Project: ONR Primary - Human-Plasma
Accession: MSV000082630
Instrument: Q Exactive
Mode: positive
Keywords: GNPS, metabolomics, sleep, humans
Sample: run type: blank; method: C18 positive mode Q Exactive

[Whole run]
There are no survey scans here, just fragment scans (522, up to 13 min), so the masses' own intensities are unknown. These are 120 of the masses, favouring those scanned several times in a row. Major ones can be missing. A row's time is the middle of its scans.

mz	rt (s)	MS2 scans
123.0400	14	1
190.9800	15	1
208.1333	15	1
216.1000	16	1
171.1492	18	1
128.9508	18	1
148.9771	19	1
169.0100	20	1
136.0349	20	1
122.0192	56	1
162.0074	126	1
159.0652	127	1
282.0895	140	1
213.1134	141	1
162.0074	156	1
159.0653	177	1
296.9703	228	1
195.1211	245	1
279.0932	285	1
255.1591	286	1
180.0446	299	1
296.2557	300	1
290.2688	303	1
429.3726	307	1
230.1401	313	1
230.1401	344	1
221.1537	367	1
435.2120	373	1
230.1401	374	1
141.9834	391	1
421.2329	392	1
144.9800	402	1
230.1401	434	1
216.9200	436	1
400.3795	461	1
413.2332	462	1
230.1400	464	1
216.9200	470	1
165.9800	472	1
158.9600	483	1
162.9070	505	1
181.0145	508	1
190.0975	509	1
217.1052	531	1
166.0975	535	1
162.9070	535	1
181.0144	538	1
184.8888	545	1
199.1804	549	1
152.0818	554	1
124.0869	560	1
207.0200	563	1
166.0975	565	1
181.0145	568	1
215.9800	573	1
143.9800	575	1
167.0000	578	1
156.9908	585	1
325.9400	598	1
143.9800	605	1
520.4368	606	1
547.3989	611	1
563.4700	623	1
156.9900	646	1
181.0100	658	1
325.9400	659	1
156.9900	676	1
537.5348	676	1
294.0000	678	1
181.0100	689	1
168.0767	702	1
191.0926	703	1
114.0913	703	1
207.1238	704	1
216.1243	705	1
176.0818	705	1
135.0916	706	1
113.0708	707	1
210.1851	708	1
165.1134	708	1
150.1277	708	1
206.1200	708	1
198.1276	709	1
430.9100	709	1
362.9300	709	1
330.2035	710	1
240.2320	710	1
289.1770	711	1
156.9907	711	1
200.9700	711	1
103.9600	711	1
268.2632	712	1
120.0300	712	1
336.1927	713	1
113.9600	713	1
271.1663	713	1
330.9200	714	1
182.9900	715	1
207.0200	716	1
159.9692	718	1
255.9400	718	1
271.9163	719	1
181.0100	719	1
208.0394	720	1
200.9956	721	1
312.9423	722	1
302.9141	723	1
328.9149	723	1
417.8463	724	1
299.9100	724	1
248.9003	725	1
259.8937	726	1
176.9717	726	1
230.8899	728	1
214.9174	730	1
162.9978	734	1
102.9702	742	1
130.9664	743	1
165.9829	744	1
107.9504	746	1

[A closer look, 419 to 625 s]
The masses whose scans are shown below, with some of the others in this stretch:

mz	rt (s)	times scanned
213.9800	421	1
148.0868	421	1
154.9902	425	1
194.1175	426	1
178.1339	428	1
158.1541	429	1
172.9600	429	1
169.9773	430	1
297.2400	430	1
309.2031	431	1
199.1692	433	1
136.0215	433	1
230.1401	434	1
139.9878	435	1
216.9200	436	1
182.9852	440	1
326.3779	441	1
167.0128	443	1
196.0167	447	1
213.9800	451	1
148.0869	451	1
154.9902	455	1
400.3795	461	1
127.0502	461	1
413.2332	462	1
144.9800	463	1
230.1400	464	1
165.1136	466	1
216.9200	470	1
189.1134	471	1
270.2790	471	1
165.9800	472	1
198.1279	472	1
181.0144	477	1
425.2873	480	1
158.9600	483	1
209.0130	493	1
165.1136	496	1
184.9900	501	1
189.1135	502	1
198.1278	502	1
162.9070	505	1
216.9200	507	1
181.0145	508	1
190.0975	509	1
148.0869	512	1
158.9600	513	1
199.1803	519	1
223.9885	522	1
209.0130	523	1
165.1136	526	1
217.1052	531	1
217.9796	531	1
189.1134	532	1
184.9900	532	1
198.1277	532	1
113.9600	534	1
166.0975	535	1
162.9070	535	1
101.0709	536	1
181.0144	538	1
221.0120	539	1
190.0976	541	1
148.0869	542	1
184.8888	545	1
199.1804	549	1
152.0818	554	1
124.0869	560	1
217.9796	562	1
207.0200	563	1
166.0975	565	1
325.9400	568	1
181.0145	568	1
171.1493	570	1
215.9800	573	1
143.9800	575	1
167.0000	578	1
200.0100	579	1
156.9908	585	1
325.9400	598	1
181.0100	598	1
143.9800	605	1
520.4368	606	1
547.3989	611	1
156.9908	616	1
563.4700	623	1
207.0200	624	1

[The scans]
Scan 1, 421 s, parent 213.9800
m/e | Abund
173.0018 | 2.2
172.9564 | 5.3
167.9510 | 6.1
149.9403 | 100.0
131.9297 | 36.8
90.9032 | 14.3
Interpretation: Likely inorganic or metal-containing ion.

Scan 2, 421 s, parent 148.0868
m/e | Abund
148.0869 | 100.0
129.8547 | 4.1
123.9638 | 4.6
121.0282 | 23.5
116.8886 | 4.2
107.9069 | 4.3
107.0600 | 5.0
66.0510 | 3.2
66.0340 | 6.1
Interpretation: The ion is C8H10N3+. This scan alone may not settle the call.

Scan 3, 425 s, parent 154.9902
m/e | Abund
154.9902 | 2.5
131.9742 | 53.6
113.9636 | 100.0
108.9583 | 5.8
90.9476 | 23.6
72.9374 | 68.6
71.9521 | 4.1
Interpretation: Likely inorganic or metal-containing ion.

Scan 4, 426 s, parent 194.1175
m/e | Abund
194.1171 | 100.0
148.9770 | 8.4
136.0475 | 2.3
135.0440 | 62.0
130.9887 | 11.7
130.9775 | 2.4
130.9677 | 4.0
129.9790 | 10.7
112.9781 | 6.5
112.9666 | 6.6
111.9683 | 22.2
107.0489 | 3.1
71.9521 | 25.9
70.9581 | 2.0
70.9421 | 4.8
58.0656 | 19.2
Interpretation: Tentatively (4-carboxyphenyl)methyl-trimethylazanium, C[N+](C)(C)Cc1ccc(C(=O)O)cc1 (C11H16NO2, [M]+).

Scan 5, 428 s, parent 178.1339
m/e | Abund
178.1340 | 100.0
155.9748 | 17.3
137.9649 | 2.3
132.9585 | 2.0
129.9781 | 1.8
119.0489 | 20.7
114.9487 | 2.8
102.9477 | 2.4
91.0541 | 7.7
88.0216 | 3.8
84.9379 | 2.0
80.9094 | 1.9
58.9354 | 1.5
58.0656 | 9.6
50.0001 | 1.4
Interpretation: Best ion formula, uncertain: C10H16N3+. The call may need more than this one scan.

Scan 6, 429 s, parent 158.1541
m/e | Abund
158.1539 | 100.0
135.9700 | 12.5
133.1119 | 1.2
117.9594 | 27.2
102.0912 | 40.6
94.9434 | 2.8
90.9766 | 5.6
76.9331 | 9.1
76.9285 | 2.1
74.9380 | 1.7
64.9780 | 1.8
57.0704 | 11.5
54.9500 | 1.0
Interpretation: Ion C9H20NO+, likely [M+H]+ of C9H19NO; structure open.

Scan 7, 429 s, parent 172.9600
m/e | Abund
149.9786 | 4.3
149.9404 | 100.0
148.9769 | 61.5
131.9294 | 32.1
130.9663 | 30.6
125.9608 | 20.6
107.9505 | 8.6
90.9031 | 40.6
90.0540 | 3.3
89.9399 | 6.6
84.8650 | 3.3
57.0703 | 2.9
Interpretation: Likely inorganic or metal-containing ion.

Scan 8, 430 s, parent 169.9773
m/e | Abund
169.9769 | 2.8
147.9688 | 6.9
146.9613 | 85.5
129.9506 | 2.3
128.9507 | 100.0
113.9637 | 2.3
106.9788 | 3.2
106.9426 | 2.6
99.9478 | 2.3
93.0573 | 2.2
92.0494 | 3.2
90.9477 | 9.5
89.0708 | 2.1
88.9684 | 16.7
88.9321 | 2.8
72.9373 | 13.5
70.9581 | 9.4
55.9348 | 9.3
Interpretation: Likely inorganic or metal-containing ion.

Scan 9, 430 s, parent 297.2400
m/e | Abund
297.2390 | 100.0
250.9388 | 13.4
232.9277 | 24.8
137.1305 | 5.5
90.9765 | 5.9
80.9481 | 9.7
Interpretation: Likely inorganic or metal-containing ion. This scan alone may not settle the call.

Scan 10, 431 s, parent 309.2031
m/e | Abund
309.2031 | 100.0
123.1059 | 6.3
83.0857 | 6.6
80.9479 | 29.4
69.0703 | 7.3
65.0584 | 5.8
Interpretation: No annotation.

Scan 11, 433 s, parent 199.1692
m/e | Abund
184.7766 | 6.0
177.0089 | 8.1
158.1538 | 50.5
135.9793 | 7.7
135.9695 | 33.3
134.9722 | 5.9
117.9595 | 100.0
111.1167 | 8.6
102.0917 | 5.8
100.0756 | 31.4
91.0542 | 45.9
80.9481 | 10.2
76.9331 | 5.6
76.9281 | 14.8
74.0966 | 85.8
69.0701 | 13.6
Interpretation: Ion C12H23O2+, likely [M+H]+ of C12H22O2; structure open. Much of the strong signal is not assigned to this ion.

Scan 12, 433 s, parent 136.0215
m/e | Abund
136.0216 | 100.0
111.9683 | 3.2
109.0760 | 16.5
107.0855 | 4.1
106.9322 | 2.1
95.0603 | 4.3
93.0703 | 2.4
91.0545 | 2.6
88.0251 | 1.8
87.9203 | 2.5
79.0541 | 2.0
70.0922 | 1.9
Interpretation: Likely inorganic or metal-containing ion. This scan alone may not settle the call.

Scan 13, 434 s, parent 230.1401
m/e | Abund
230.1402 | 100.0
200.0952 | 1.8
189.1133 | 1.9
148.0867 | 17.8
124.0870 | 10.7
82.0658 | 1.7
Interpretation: Best ion formula, uncertain: C12H16N5+.
Fragment ions:
  m/z 82.0658 C5H8N+
  m/z 124.0870 C6H10N3+
  m/z 148.0867 C8H10N3+ loss of C4H6N2
  m/z 189.1133 C10H13N4+ loss of C2H3N
  m/z 230.1402 precursor

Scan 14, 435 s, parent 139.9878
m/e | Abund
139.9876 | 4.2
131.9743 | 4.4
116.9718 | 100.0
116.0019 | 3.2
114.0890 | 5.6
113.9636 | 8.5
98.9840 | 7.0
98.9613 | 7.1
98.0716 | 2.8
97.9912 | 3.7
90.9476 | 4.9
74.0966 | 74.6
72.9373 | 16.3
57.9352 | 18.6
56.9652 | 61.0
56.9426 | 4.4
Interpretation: Likely inorganic or metal-containing ion.

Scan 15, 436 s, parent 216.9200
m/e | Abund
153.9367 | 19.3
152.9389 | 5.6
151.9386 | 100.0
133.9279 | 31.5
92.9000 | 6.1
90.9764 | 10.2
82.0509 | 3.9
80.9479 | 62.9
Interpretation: Likely inorganic or metal-containing ion.

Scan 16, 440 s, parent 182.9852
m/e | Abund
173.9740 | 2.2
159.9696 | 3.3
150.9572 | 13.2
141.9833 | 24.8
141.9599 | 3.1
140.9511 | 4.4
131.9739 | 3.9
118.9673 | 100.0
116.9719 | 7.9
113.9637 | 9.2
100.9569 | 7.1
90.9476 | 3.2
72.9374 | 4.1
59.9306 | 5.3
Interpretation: Likely inorganic or metal-containing ion.

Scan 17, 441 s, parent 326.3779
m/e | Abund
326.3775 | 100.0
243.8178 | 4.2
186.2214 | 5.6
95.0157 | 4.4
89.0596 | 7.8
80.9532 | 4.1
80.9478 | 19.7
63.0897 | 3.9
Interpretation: Best ion formula, uncertain: C22H48N+.

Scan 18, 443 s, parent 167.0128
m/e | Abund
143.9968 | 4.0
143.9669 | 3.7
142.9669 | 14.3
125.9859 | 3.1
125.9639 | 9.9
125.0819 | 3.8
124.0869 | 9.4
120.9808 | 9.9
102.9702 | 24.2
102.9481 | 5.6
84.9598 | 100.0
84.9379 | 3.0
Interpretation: Likely inorganic or metal-containing ion.

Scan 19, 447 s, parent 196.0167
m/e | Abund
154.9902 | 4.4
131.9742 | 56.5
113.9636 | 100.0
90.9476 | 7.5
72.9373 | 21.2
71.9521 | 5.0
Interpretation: Likely inorganic or metal-containing ion.

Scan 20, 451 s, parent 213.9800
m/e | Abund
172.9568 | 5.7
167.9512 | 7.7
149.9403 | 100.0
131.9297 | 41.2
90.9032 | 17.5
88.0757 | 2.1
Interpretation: Likely inorganic or metal-containing ion.

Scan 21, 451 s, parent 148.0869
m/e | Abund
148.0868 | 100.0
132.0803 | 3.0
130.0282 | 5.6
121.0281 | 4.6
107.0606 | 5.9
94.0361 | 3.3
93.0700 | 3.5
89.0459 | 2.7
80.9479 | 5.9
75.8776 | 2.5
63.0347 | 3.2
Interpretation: Best ion formula, uncertain: C8H10N3+.

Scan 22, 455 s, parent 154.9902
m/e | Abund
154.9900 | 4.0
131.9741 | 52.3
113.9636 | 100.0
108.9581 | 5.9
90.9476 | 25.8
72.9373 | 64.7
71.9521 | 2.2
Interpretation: Likely inorganic or metal-containing ion.

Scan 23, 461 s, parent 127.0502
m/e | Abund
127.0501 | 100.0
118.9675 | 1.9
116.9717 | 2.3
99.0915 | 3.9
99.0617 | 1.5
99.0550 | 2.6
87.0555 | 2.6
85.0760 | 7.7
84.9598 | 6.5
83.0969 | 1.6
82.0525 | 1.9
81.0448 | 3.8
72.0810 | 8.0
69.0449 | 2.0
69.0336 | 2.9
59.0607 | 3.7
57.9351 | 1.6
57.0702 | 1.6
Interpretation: Ion C5H7N2O2+, likely [M+H]+ of C5H6N2O2; structure open.

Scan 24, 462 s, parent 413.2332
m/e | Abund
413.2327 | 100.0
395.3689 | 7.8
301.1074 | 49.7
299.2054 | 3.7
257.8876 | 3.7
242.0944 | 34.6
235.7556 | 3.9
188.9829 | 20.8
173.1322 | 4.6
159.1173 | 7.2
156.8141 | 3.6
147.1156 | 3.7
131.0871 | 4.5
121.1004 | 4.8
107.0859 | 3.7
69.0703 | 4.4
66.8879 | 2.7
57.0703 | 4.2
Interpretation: Best ion formula, uncertain: C20H38NaO5S+.
Fragment ions:
  m/z 57.0703 C4H9+
  m/z 69.0703 C5H9+
  m/z 107.0859 C8H11+
  m/z 121.1004 C9H13+
  m/z 159.1173 C12H15+
  m/z 173.1322 C13H17+
  m/z 188.9829 C4H6NaO5S+
  m/z 301.1074 C12H22NaO5S+
  m/z 413.2327 precursor
Chance of each structure for C20H38O5S [M+Na]+:
  0.11 CCCCC(CC)COC(=O)CS(=O)CC(=O)OCC(CC)CCCC (in silico)
  0.89 something else

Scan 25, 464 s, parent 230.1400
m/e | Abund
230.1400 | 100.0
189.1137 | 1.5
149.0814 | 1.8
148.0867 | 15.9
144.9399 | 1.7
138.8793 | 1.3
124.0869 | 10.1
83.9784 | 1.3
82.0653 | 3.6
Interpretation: The ion is C12H16N5+.
Fragment ions:
  m/z 82.0653 C5H8N+
  m/z 124.0869 C6H10N3+
  m/z 148.0867 C8H10N3+ loss of C4H6N2
  m/z 149.0814 C7H9N4+ loss of C5H7N
  m/z 189.1137 C10H13N4+ loss of C2H3N
  m/z 230.1400 precursor

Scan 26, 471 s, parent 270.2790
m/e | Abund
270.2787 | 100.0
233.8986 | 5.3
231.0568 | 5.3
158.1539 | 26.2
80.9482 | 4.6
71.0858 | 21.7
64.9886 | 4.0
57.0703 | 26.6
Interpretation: Ion C17H36NO+, likely [M+H]+ of C17H35NO; structure open.
Fragment ions:
  m/z 57.0703 C4H9+
  m/z 71.0858 C5H11+
  m/z 158.1539 C9H20NO+
  m/z 270.2787 precursor
Chance of each structure for C17H35NO [M+H]+:
  0.28 N,N-bis(2-ethylhexyl)formamide, CCCCC(CC)CN(C=O)CC(CC)CCCC
  0.06 N,N-dioctylformamide, CCCCCCCCN(C=O)CCCCCCCC
  0.04 N-octylnonanamide, CCCCCCCCNC(=O)CCCCCCCC
  0.62 something else

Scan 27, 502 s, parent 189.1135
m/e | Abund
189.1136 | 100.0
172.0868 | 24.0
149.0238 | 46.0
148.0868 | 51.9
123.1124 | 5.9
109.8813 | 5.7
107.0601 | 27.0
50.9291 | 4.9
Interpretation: The ion is C10H13N4+.
Fragment ions:
  m/z 107.0601 C6H7N2+ loss of C4H6N2
  m/z 148.0868 C8H10N3+ loss of C2H3N
  m/z 172.0868 C10H10N3+ loss of NH3
  m/z 189.1136 precursor

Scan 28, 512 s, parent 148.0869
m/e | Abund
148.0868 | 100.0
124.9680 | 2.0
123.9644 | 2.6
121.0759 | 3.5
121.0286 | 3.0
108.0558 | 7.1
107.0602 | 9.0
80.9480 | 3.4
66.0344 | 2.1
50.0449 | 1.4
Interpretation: The ion is C8H10N3+.
Fragment ions:
  m/z 66.0344 C4H4N+ loss of C4H6N2
  m/z 107.0602 C6H7N2+ loss of C2H3N
  m/z 108.0558 C5H6N3+ loss of C3H4
  m/z 121.0759 C7H9N2+ loss of HCN
  m/z 148.0868 precursor

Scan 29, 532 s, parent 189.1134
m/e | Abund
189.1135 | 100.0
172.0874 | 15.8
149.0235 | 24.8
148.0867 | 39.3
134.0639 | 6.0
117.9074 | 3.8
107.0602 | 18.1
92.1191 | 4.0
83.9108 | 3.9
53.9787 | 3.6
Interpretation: The ion is C10H13N4+.
Fragment ions:
  m/z 107.0602 C6H7N2+ loss of C4H6N2
  m/z 148.0867 C8H10N3+ loss of C2H3N
  m/z 172.0874 C10H10N3+ loss of NH3
  m/z 189.1135 precursor

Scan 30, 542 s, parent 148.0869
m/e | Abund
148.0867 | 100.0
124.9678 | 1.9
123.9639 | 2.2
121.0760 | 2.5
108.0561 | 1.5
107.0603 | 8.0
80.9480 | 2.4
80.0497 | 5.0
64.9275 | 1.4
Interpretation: The ion is C8H10N3+.
Fragment ions:
  m/z 80.0497 C5H6N+ loss of C3H4N2
  m/z 107.0603 C6H7N2+ loss of C2H3N
  m/z 108.0561 C5H6N3+ loss of C3H4
  m/z 121.0760 C7H9N2+ loss of HCN
  m/z 148.0867 precursor

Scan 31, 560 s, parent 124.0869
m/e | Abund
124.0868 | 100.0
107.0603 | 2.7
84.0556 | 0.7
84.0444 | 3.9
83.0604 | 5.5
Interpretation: The ion is C6H10N3+.
Fragment ions:
  m/z 83.0604 C4H7N2+ loss of C2H3N
  m/z 84.0556 C3H6N3+ loss of C3H4
  m/z 107.0603 C6H7N2+ loss of NH3
  m/z 124.0868 precursor

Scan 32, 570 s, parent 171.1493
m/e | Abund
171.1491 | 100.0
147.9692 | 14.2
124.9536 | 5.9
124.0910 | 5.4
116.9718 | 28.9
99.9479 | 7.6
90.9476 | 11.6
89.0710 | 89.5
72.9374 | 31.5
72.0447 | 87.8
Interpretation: Ion C9H19N2O+, likely [M+H]+ of C9H18N2O; structure open.
Fragment ions:
  m/z 72.0447 C3H6NO+ loss of C6H13N
  m/z 89.0710 C3H9N2O+ loss of C6H10
  m/z 171.1491 precursor
Chance of each structure for C9H18N2O [M+H]+:
  0.41 3-Cyclohexyl-1,1-dimethylurea, CN(C)C(=O)NC1CCCCC1
  0.59 something else

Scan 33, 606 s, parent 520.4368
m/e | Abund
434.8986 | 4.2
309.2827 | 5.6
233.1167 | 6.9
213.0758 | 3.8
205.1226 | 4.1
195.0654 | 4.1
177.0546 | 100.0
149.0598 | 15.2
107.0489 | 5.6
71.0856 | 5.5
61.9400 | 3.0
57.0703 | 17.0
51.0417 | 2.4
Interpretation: Ion C32H58NO4+, likely [M+NH4]+ of C32H54O4; structure open.
Fragment ions:
  m/z 57.0703 C4H9+
  m/z 71.0856 C5H11+
  m/z 107.0489 C7H7O+
  m/z 149.0598 C9H9O2+
  m/z 177.0546 C10H9O3+
  m/z 195.0654 C10H11O4+
  m/z 205.1226 C13H17O2+
  m/z 233.1167 C14H17O3+

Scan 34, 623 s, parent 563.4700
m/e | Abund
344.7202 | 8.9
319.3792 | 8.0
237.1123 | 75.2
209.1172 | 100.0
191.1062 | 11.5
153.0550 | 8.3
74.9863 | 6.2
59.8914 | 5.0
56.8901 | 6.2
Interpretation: Ion C35H63O5+, likely [M+H]+ of C35H62O5; structure open.
Fragment ions:
  m/z 153.0550 C8H9O3+
  m/z 191.1062 C12H15O2+
  m/z 209.1172 C12H17O3+
  m/z 237.1123 C13H17O4+

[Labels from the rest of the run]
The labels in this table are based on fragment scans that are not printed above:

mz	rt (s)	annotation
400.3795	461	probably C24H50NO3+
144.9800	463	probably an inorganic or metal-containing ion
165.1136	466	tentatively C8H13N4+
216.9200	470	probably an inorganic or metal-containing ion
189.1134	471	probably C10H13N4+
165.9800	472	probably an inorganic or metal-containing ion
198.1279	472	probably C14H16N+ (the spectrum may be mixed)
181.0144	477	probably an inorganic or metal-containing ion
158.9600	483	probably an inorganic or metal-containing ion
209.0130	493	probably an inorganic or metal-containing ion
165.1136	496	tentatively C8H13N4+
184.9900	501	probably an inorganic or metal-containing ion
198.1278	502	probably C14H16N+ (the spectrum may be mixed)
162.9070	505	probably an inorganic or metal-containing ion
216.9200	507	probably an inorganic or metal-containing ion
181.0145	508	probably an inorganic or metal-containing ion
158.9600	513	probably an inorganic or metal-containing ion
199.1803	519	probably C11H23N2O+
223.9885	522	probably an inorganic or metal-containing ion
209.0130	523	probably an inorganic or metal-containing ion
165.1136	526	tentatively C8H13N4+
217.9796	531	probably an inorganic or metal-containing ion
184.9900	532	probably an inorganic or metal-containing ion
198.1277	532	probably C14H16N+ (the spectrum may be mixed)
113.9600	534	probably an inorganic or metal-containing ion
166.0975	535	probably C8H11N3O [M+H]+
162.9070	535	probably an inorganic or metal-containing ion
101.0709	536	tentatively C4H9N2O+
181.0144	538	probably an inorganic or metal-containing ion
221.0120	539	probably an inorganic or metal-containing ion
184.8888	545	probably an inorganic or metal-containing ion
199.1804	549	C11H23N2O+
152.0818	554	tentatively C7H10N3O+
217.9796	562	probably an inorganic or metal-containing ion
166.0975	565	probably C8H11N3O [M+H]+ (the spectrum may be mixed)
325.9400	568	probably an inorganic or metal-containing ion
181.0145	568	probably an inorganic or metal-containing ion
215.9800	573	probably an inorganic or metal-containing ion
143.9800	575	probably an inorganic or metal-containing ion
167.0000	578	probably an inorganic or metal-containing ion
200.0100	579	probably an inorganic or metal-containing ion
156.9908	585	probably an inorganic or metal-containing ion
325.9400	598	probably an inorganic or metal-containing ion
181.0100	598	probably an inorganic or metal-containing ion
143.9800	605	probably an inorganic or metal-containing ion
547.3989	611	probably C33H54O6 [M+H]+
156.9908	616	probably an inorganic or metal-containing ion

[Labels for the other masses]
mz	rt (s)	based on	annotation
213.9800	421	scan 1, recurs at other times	probably an inorganic or metal-containing ion (perhaps background, or a peak's tail)
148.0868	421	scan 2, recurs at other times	probably C8H10N3+ (perhaps background, or a peak's tail)
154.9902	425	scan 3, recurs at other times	probably an inorganic or metal-containing ion (perhaps background, or a peak's tail)
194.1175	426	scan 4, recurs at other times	tentatively (4-carboxyphenyl)methyl-trimethylazanium, C11H16NO2 [M]+, usually a lab contaminant (perhaps background, or a peak's tail)
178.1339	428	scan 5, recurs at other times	tentatively C10H16N3+ (perhaps background, or a peak's tail)
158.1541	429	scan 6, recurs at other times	probably C9H19NO [M+H]+ (perhaps background, or a peak's tail)
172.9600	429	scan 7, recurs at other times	probably an inorganic or metal-containing ion (perhaps background, or a peak's tail)
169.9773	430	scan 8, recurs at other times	probably an inorganic or metal-containing ion (perhaps background, or a peak's tail)
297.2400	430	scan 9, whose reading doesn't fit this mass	unknown
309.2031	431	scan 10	unknown
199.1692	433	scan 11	probably C12H22O2 [M+H]+ (the spectrum may be mixed)
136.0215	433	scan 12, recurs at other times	probably an inorganic or metal-containing ion (perhaps background, or a peak's tail)
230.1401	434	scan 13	tentatively C12H16N5+
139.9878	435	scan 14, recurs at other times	probably an inorganic or metal-containing ion (perhaps background, or a peak's tail)
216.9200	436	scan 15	probably an inorganic or metal-containing ion
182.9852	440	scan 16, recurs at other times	probably an inorganic or metal-containing ion (perhaps background, or a peak's tail)
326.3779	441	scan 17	tentatively C22H48N+
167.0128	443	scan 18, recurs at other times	probably an inorganic or metal-containing ion (perhaps background, or a peak's tail)
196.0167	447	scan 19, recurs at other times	probably an inorganic or metal-containing ion (perhaps background, or a peak's tail)
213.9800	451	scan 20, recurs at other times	probably an inorganic or metal-containing ion (perhaps background, or a peak's tail)
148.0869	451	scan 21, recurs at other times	tentatively C8H10N3+ (perhaps background, or a peak's tail)
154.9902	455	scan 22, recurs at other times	probably an inorganic or metal-containing ion (perhaps background, or a peak's tail)
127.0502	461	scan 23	probably C5H6N2O2 [M+H]+
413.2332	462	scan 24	tentatively C20H38NaO5S+
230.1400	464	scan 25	C12H16N5+
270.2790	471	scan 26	probably C17H35NO [M+H]+
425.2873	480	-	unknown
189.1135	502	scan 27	C10H13N4+
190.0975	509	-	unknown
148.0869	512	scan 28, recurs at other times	C8H10N3+ (perhaps background, or a peak's tail)
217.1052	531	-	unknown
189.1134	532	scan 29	C10H13N4+
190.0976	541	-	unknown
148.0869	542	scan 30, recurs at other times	C8H10N3+ (perhaps background, or a peak's tail)
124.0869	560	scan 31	C6H10N3+
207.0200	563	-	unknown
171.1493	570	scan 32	probably C9H18N2O [M+H]+
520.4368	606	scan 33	probably C32H54O4 [M+NH4]+
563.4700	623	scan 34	probably C35H62O5 [M+H]+
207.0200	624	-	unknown